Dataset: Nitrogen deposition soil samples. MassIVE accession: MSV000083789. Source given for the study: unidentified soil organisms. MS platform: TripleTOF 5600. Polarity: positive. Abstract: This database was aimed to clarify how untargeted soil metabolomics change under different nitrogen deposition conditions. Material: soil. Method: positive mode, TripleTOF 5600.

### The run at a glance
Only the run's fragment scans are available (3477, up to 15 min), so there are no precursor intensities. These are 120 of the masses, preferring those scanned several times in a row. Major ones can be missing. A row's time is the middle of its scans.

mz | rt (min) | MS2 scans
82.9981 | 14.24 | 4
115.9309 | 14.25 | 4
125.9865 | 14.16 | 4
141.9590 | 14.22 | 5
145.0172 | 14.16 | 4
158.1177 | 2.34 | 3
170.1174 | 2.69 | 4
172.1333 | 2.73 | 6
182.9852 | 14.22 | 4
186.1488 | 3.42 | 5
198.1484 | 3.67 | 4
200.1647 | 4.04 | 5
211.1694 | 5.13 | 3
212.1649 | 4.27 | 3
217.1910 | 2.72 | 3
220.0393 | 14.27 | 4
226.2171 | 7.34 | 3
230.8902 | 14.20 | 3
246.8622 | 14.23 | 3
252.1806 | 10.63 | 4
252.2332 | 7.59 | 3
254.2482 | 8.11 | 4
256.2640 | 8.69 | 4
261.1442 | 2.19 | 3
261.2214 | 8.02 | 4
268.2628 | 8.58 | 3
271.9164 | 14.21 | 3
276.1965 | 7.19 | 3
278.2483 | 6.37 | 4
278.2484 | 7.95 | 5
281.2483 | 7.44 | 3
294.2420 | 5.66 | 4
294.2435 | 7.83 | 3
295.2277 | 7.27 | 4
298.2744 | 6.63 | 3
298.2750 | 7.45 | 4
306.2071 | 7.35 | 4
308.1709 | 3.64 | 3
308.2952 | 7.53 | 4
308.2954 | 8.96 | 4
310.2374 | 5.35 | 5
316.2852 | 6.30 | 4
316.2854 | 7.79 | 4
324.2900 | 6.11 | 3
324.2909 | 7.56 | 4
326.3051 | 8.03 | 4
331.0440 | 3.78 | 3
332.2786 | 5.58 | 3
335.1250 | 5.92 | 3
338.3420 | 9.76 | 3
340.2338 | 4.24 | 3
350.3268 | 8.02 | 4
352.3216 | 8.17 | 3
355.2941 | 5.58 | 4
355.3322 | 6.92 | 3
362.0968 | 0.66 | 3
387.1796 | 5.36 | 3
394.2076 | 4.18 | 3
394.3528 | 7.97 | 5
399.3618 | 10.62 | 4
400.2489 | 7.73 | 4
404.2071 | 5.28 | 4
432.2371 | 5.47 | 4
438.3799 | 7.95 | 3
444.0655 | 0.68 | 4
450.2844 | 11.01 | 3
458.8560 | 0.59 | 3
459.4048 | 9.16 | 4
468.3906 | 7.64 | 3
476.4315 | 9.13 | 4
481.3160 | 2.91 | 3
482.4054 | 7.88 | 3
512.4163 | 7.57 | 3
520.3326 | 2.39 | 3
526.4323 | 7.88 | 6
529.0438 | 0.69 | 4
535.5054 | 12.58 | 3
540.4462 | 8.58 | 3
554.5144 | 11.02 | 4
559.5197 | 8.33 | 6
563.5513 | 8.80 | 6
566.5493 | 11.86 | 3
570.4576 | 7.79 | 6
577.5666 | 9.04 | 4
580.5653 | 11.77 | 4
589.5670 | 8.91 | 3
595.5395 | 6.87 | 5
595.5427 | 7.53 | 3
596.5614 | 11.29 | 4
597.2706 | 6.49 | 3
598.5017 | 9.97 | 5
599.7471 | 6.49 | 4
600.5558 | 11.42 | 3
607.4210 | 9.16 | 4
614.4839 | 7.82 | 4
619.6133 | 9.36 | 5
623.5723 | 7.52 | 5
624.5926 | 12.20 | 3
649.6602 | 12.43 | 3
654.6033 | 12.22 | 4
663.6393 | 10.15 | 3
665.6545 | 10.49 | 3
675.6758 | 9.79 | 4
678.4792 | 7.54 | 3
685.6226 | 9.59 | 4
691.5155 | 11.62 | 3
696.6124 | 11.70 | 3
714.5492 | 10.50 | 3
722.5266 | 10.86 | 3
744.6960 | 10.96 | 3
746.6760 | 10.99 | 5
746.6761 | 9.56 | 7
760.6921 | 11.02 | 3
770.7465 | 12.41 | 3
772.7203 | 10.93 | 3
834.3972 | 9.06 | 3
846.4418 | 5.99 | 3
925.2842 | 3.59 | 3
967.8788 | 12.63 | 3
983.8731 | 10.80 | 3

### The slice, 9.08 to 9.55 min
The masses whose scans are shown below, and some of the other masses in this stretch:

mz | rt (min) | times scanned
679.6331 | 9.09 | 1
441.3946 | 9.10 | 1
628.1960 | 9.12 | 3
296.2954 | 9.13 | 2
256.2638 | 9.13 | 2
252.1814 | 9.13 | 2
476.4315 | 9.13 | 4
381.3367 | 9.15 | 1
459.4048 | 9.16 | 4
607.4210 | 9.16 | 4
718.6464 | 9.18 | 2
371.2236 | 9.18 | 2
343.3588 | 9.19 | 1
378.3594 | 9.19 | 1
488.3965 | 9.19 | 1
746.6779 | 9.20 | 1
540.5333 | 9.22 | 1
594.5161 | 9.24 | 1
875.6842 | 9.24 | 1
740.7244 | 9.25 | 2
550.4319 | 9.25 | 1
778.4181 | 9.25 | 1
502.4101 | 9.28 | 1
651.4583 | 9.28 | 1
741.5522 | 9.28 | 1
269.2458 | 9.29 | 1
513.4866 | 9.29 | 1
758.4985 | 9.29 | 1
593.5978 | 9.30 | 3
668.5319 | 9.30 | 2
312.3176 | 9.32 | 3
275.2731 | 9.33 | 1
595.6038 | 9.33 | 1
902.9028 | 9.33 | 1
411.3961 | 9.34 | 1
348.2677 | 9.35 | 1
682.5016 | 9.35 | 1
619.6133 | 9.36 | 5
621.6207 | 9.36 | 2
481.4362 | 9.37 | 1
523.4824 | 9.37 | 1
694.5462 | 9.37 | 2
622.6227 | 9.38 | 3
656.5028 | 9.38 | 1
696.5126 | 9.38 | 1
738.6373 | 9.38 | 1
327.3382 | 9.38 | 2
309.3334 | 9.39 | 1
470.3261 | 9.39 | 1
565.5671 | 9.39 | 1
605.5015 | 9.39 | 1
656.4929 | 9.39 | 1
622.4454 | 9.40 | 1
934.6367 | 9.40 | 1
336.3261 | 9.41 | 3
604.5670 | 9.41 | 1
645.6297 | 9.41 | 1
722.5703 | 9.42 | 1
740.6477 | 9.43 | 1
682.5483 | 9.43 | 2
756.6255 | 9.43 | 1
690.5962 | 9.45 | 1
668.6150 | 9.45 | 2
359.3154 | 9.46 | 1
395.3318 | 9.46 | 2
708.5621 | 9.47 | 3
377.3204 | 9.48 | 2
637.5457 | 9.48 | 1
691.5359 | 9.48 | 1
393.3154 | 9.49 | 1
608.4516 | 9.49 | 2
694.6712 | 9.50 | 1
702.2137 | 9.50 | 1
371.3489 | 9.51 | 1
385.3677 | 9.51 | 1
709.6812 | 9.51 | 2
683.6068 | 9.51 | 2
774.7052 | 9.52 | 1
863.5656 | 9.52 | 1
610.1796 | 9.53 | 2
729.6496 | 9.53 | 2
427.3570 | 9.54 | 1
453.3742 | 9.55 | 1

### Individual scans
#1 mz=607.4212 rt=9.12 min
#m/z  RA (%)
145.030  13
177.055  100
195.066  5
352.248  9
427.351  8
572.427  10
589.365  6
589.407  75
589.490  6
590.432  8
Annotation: Likely formula C35H58O8 ([M+H]+, ion C35H59O8+). Likely class: Cinnamic acids and derivatives.
Candidates for C35H58O8 [M+H]+, with the chance of each: 0.13 COc1cc(C=CC(=O)OCC(O)COC(=O)CCCCCCCCCCCCCCCCCCCCCO)ccc1O (in silico) | 0.09 COc1cc(C=CC(=O)OCCCCCCCCCCCCCCCCCCCCCC(=O)OCC(O)CO)ccc1O (in silico) | 0.78 not listed
Peak formulas, by exact mass: 589.407 C35H57O7+ (H2O lost) | 195.066 C10H11O4+ | 177.055 C10H9O3+ | 145.030 C9H5O2+

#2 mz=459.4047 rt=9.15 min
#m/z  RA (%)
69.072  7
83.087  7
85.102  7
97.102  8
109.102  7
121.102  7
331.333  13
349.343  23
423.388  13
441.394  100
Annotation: Likely the lipid MG 24:0;O (C27H54O5, [M+H]+).
Peak formulas, by exact mass: 441.394 C27H53O4+ (H2O lost) | 121.102 C9H13+ | 109.102 C8H13+ | 97.102 C7H13+ | 85.102 C6H13+

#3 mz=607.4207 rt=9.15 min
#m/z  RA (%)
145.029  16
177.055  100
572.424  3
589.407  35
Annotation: Likely formula C35H58O8 ([M+H]+, ion C35H59O8+). Likely class: Cinnamic acids and derivatives.
Candidates for C35H58O8 [M+H]+, with the chance of each: 0.13 COc1cc(C=CC(=O)OCC(O)COC(=O)CCCCCCCCCCCCCCCCCCCCCO)ccc1O (in silico) | 0.09 COc1cc(C=CC(=O)OCCCCCCCCCCCCCCCCCCCCCC(=O)OCC(O)CO)ccc1O (in silico) | 0.78 not listed
Peak formulas, by exact mass: 589.407 C35H57O7+ (H2O lost) | 177.055 C10H9O3+ | 145.029 C9H5O2+

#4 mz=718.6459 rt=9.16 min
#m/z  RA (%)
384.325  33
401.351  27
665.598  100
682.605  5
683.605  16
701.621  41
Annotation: Likely formula C44H80N2O4 ([M+NH4]+, ion C44H84N3O4+).
Peak formulas, by exact mass: 701.621 C44H81N2O4+ (NH3 lost) | 683.605 C44H79N2O3+ (H2O + NH3 lost) | 665.598 C44H77N2O2+ (2 H2O + NH3 lost)

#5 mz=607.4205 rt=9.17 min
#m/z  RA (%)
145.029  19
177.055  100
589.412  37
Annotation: Likely formula C35H58O8 ([M+H]+, ion C35H59O8+). Likely class: Cinnamic acids and derivatives.
Candidates for C35H58O8 [M+H]+, with the chance of each: 0.13 COc1cc(C=CC(=O)OCC(O)COC(=O)CCCCCCCCCCCCCCCCCCCCCO)ccc1O (in silico) | 0.09 COc1cc(C=CC(=O)OCCCCCCCCCCCCCCCCCCCCCC(=O)OCC(O)CO)ccc1O (in silico) | 0.78 not listed
Peak formulas, by exact mass: 589.412 C35H57O7+ (H2O lost) | 177.055 C10H9O3+ | 145.029 C9H5O2+

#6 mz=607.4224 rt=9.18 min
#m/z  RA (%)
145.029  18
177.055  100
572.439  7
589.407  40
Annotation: Likely formula C35H58O8 ([M+H]+, ion C35H59O8+). Likely class: Cinnamic acids and derivatives.
Candidates for C35H58O8 [M+H]+, with the chance of each: 0.13 COc1cc(C=CC(=O)OCC(O)COC(=O)CCCCCCCCCCCCCCCCCCCCCO)ccc1O (in silico) | 0.09 COc1cc(C=CC(=O)OCCCCCCCCCCCCCCCCCCCCCC(=O)OCC(O)CO)ccc1O (in silico) | 0.78 not listed
Peak formulas, by exact mass: 589.407 C35H57O7+ (H2O lost) | 177.055 C10H9O3+ | 145.029 C9H5O2+

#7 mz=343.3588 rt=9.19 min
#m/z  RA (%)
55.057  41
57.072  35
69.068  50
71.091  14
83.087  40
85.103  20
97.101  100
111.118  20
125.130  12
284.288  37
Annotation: Small ions: 111.118 C8H15+, 97.101 C7H13+, 85.103 C6H13+, 83.087 C6H11+.

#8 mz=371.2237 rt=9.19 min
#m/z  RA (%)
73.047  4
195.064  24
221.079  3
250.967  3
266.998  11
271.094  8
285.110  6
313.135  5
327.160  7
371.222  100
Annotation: No confident match or formula.

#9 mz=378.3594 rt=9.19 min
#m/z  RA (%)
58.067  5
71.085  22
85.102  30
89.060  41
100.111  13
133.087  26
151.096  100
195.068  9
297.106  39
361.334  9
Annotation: [M+NH4]+ of C21H44O4; a weak lead is 2-[2-(2-pentadecoxyethoxy)ethoxy]ethanol, CCCCCCCCCCCCCCCOCCOCCOCCO or something close to it. Likely class: Organooxygen compounds.
Peak formulas, by exact mass: 361.334 C21H45O4+ (NH3 lost) | 151.096 C6H15O4+ | 85.102 C6H13+ | 71.085 C5H11+

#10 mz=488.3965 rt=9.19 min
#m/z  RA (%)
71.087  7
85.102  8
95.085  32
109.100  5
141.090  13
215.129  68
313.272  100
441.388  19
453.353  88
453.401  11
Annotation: Best ion formula, uncertain: C27H54NO6+.
Peak formulas, by exact mass: 313.272 C19H37O3+ (C8H17NO3 lost) | 215.129 C11H19O4+ | 141.090 C8H13O2+ | 109.100 C8H13+ | 95.085 C7H11+ | 85.102 C6H13+ | 71.087 C5H11+

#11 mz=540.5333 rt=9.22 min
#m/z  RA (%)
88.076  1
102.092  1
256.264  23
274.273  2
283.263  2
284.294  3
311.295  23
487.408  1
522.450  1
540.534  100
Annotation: Composition C34H70NO3+; not identified further.
Peak formulas, by exact mass: 540.534 C34H70NO3+ precursor | 311.295 C20H39O2+ | 284.294 C18H38NO+ | 283.263 C18H35O2+ | 274.273 C16H36NO2+ | 256.264 C16H34NO+ | 102.092 C5H12NO+ | 88.076 C4H10NO+

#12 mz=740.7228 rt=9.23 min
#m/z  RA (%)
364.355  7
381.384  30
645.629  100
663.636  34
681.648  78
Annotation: Precursor loses C3H9N to 681.648. Candidate ion formulas, none certain: C45H94N3O4+, score 0.24; C50H94NO2+, score 0.19.

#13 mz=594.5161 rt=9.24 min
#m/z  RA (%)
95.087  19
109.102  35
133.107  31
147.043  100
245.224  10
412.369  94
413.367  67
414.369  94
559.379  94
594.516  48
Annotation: Small ions: 109.102 C8H13+, 95.087 C7H11+.

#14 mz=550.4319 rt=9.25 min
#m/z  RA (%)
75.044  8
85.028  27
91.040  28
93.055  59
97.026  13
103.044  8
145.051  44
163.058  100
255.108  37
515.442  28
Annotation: Likely formula C29H56O8 ([M+NH4]+, ion C29H60NO8+).
Candidates for C29H56O8 [M+NH4]+, with the chance of each: 0.16 CC(=CCOCC(O)COC1OC(CO)C(O)C(O)C1O)CCCC(C)CCCC(C)CCCC(C)C (in silico) | 0.04 CC(=CCOCC(CO)OC1OC(CO)C(O)C(O)C1O)CCCC(C)CCCC(C)CCCC(C)C (in silico) | 0.80 not listed
Peak formulas, by exact mass: 255.108 C9H19O8+ | 145.051 C6H9O4+ | 93.055 C3H9O3+ | 91.040 C3H7O3+ | 85.028 C4H5O2+ | 75.044 C3H7O2+

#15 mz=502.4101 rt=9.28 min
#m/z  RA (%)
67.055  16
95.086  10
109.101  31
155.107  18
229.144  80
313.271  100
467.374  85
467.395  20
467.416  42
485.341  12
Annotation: Composition C28H56NO6+; not identified further. Likely class: Glycerolipids.
Peak formulas, by exact mass: 467.374 C28H51O5+ (H2O + NH3 lost) | 229.144 C12H21O4+ | 155.107 C9H15O2+ | 109.101 C8H13+ | 95.086 C7H11+ | 67.055 C5H7+

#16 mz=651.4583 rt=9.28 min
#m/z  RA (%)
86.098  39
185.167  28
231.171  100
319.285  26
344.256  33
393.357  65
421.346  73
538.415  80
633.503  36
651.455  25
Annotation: Small ions: 86.098 C5H12N+. Often a marker: 86.098 (leucine or isoleucine immonium); isomers are possible. Candidate ion formulas, none certain: C36H63N2O8+, score 0.22.

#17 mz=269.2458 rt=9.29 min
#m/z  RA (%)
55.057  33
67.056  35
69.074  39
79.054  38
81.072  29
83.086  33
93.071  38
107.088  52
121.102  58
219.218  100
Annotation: Best ion formula, uncertain: C17H33O2+. Some main peaks are unassigned, so the spectrum may be mixed.

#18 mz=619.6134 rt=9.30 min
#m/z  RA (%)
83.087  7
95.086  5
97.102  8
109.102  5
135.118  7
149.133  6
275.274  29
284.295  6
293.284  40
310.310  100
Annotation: Composition C40H79N2O2+; not identified further.
Peak formulas, by exact mass: 310.310 C20H40NO+ | 293.284 C20H37O+ | 284.295 C18H38NO+ | 275.274 C20H35+ | 149.133 C11H17+ | 135.118 C10H15+ | 109.102 C8H13+ | 97.102 C7H13+ | 95.086 C7H11+ | 83.087 C6H11+

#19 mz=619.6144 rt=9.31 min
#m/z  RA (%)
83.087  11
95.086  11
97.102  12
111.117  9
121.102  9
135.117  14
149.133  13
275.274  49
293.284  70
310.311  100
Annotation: Composition C40H79N2O2+; not identified further.
Peak formulas, by exact mass: 310.311 C20H40NO+ | 293.284 C20H37O+ | 275.274 C20H35+ | 149.133 C11H17+ | 135.117 C10H15+ | 121.102 C9H13+ | 111.117 C8H15+ | 97.102 C7H13+ | 95.086 C7H11+ | 83.087 C6H11+

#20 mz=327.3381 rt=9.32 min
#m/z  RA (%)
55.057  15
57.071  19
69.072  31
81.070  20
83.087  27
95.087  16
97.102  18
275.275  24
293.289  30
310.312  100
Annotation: Likely formula C20H42N2O ([M+H]+, ion C20H43N2O+).
Peak formulas, by exact mass: 310.312 C20H40NO+ (NH3 lost) | 97.102 C7H13+ | 95.087 C7H11+ | 83.087 C6H11+ | 81.070 C6H9+ | 57.071 C4H9+

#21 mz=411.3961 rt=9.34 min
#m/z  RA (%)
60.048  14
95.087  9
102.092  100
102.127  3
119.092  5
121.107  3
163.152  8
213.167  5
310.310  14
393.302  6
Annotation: Best ion formula, uncertain: C25H51N2O2+. This scan alone may not settle the call.
Peak formulas, by exact mass: 310.310 C20H40NO+ (C5H11NO lost) | 102.092 C5H12NO+ | 95.087 C7H11+

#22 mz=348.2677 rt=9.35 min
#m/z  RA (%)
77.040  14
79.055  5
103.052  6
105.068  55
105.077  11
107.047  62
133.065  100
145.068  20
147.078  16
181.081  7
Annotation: Best ion formula, uncertain: C20H39KNO+. Another ion of the same compound would help confirm this. Some main peaks are unassigned, so the spectrum may be mixed.

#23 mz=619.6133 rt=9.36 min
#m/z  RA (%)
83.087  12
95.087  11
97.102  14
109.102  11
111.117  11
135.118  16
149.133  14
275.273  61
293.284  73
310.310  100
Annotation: Composition C40H79N2O2+; not identified further.
Peak formulas, by exact mass: 310.310 C20H40NO+ | 293.284 C20H37O+ | 275.273 C20H35+ | 149.133 C11H17+ | 135.118 C10H15+ | 111.117 C8H15+ | 109.102 C8H13+ | 97.102 C7H13+ | 95.087 C7H11+ | 83.087 C6H11+

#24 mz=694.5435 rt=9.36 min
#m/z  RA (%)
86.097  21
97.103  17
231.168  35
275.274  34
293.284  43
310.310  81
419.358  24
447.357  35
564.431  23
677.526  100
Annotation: Small ions: 97.103 C7H13+, 86.097 C5H12N+. Often a marker: 86.097 (leucine or isoleucine immonium); isomers are possible.

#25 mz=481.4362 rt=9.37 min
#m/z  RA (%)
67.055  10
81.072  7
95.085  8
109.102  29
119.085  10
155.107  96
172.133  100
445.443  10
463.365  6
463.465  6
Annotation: Ion C29H57N2O3+; neutral C29H56N2O3, RDBE 3; structure open.
Peak formulas, by exact mass: 172.133 C9H18NO2+ | 155.107 C9H15O2+ | 119.085 C9H11+ | 109.102 C8H13+ | 95.085 C7H11+ | 81.072 C6H9+ | 67.055 C5H7+

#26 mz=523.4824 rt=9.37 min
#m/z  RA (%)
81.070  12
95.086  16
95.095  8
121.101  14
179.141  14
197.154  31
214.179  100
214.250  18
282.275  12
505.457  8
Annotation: Small ions: 121.101 C9H13+, 95.086 C7H11+, 81.070 C6H9+. Candidate ion formulas, none certain: C32H63N2O3+, score 0.46.

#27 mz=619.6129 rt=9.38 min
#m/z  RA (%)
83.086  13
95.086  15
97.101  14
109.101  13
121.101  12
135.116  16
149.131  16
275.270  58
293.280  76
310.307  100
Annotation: Composition C40H79N2O2+; not identified further.
Peak formulas, by exact mass: 275.270 C15H35N2O2+ | 149.131 C11H17+ | 135.116 C10H15+ | 121.101 C9H13+ | 109.101 C8H13+ | 97.101 C7H13+ | 95.086 C7H11+ | 83.086 C6H11+

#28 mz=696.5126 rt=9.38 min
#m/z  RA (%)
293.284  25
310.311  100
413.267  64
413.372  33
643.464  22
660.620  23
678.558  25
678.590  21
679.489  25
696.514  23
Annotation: Precursor loses NH3 to 679.489. Candidate ion formulas, none certain: C38H70N3O8+, score 0.36.

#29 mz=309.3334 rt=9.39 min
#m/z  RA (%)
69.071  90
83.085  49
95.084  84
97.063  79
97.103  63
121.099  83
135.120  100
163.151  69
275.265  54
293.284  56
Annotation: Small ions: 83.085 C6H11+, 69.071 C5H9+.

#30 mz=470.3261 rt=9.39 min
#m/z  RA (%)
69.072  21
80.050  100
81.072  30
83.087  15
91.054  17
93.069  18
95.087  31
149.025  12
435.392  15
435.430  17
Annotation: Small ions: 95.087 C7H11+, 83.087 C6H11+, 81.072 C6H9+, 80.050 C5H6N+. Candidate ion formulas, none certain: C29H44NO4+, score 0.44.

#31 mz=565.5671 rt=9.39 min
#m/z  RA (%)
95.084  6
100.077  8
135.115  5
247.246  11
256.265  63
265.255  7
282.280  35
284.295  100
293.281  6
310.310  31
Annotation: Composition C36H73N2O2+; not identified further.
Candidates for C36H72N2O2 [M+H]+, with the chance of each: 0.15 CCCCCCCCCCCCCCCCCC(=O)NC(C)NC(=O)CCCCCCCCCCCCCCC (in silico) | 0.85 not listed
Peak formulas, by exact mass: 310.310 C20H40NO+ | 284.295 C18H38NO+ | 282.280 C18H36NO+ | 265.255 C18H33O+ | 256.265 C16H34NO+ | 100.077 C5H10NO+

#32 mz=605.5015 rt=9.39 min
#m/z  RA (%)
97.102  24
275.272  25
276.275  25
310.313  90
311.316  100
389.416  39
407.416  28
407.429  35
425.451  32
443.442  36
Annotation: Best ion formula, uncertain: C34H69O8+. This scan alone may not settle the call. Some main peaks are unassigned, so the spectrum may be mixed.

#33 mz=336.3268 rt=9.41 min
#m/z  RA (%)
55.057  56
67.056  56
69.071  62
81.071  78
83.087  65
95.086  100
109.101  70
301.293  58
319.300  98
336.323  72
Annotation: Composition C22H42NO+; not identified further.
Peak formulas, by exact mass: 336.323 C22H42NO+ precursor | 319.300 C22H39O+ (NH3 lost) | 109.101 C8H13+ | 95.086 C7H11+ | 83.087 C6H11+ | 81.071 C6H9+ | 69.071 C5H9+

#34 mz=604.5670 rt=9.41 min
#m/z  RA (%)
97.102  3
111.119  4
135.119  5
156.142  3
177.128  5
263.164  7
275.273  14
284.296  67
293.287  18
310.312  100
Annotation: Candidate ion formulas, none certain: C39H74NO3+, score 0.78. Assuming C39H74NO3+: assigned product ions: 310.312 C20H40NO+, 293.287 C20H37O+, 284.296 C18H38NO+, 275.273 C20H35+, 263.164 C16H23O3+, 177.128 C12H17O+.

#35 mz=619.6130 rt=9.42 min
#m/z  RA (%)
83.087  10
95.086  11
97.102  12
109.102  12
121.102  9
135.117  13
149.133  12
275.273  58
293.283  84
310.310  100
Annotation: Composition C40H79N2O2+; not identified further.
Peak formulas, by exact mass: 310.310 C20H40NO+ | 293.283 C20H37O+ | 275.273 C20H35+ | 149.133 C11H17+ | 135.117 C10H15+ | 121.102 C9H13+ | 109.102 C8H13+ | 97.102 C7H13+ | 95.086 C7H11+ | 83.087 C6H11+

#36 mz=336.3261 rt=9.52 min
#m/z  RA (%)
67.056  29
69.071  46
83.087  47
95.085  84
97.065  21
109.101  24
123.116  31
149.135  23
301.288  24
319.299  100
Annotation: Composition C22H42NO+; not identified further.
Peak formulas, by exact mass: 319.299 C22H39O+ (NH3 lost) | 301.288 C22H37+ (H2O + NH3 lost) | 123.116 C9H15+ | 109.101 C8H13+ | 97.065 C6H9O+ | 95.085 C7H11+ | 83.087 C6H11+ | 69.071 C5H9+ | 67.056 C5H7+

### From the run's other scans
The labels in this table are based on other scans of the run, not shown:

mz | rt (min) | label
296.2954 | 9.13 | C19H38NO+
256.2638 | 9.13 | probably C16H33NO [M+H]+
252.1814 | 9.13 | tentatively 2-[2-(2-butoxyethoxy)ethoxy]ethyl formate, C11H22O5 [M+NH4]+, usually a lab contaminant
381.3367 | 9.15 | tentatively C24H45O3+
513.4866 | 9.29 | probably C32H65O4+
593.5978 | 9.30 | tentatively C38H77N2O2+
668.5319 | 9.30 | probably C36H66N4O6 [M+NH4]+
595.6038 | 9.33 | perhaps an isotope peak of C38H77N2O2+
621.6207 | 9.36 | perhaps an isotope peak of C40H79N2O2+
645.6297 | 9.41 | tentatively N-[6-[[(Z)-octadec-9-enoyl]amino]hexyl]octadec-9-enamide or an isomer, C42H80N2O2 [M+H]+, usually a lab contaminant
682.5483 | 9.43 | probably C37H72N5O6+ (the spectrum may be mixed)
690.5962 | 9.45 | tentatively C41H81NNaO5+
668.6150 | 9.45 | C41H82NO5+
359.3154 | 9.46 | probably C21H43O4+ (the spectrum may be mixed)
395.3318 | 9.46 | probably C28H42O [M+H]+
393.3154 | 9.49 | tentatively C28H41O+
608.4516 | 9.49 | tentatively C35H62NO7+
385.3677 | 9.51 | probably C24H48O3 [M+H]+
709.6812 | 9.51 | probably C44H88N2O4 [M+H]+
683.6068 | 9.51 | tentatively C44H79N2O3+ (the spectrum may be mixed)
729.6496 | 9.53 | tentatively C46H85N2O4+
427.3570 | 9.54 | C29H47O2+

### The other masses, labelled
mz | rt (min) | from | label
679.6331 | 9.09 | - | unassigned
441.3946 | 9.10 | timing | probably [M+H-H2O]+ of the molecule that gives 459.4048 (likely MG 24:0;O)
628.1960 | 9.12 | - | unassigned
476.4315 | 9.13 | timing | probably [M+NH4]+ of the molecule that gives 459.4048 (likely MG 24:0;O)
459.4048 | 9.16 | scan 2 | likely MG 24:0;O, C27H54O5 [M+H]+
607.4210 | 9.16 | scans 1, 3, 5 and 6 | probably C35H58O8 [M+H]+
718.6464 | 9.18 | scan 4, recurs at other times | probably C44H80N2O4 [M+NH4]+ (perhaps background, or a peak's tail)
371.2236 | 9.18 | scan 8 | unassigned
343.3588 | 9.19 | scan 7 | unassigned
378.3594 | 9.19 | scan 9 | tentatively 2-[2-(2-pentadecoxyethoxy)ethoxy]ethanol or an isomer, C21H44O4 [M+NH4]+, usually a lab contaminant
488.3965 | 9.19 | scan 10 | tentatively C27H54NO6+
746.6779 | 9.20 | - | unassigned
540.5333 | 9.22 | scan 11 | C34H70NO3+
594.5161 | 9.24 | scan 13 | unassigned
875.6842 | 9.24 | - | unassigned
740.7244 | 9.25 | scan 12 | unassigned
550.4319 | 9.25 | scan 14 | probably C29H56O8 [M+NH4]+
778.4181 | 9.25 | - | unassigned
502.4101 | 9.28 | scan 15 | C28H56NO6+
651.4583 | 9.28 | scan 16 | unassigned
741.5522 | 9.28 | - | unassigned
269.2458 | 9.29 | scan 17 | tentatively C17H33O2+ (the spectrum may be mixed)
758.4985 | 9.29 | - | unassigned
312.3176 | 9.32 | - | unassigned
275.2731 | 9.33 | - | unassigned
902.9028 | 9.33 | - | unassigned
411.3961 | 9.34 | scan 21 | tentatively C25H51N2O2+
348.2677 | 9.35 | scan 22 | tentatively C20H39KNO+ (the spectrum may be mixed)
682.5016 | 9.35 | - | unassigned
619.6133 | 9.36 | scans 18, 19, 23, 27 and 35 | C40H79N2O2+
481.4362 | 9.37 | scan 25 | C29H57N2O3+
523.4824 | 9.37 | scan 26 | unassigned
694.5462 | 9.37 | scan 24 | unassigned
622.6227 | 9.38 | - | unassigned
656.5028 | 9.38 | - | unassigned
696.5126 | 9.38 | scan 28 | unassigned
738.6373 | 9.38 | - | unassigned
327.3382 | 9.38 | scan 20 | probably C20H42N2O [M+H]+
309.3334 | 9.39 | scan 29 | unassigned
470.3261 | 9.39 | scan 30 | unassigned
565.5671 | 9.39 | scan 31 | C36H73N2O2+
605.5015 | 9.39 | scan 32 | tentatively C34H69O8+ (the spectrum may be mixed)
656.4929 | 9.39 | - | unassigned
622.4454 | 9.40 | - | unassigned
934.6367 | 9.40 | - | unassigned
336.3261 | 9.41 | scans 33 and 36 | C22H42NO+
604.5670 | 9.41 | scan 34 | unassigned
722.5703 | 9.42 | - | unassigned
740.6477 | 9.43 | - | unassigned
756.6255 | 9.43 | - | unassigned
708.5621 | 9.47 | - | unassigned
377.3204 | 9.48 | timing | probably [M+H-H2O]+ of the molecule that gives 395.3318 (C28H42O)
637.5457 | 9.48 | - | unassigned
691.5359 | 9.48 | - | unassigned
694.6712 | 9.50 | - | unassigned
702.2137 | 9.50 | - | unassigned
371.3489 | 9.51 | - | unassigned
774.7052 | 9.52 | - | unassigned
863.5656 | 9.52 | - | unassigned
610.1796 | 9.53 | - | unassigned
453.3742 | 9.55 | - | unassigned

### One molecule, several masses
- At 9.16 min, 3 masses probably come from one molecule, likely MG 24:0;O (C27H54O5): 459.4048 [M+H]+, 476.4315 [M+NH4]+ and 441.3946 [M+H-H2O]+.
- At 9.46 min, 2 masses probably come from one molecule, C28H42O: 395.3318 [M+H]+ and 377.3204 [M+H-H2O]+.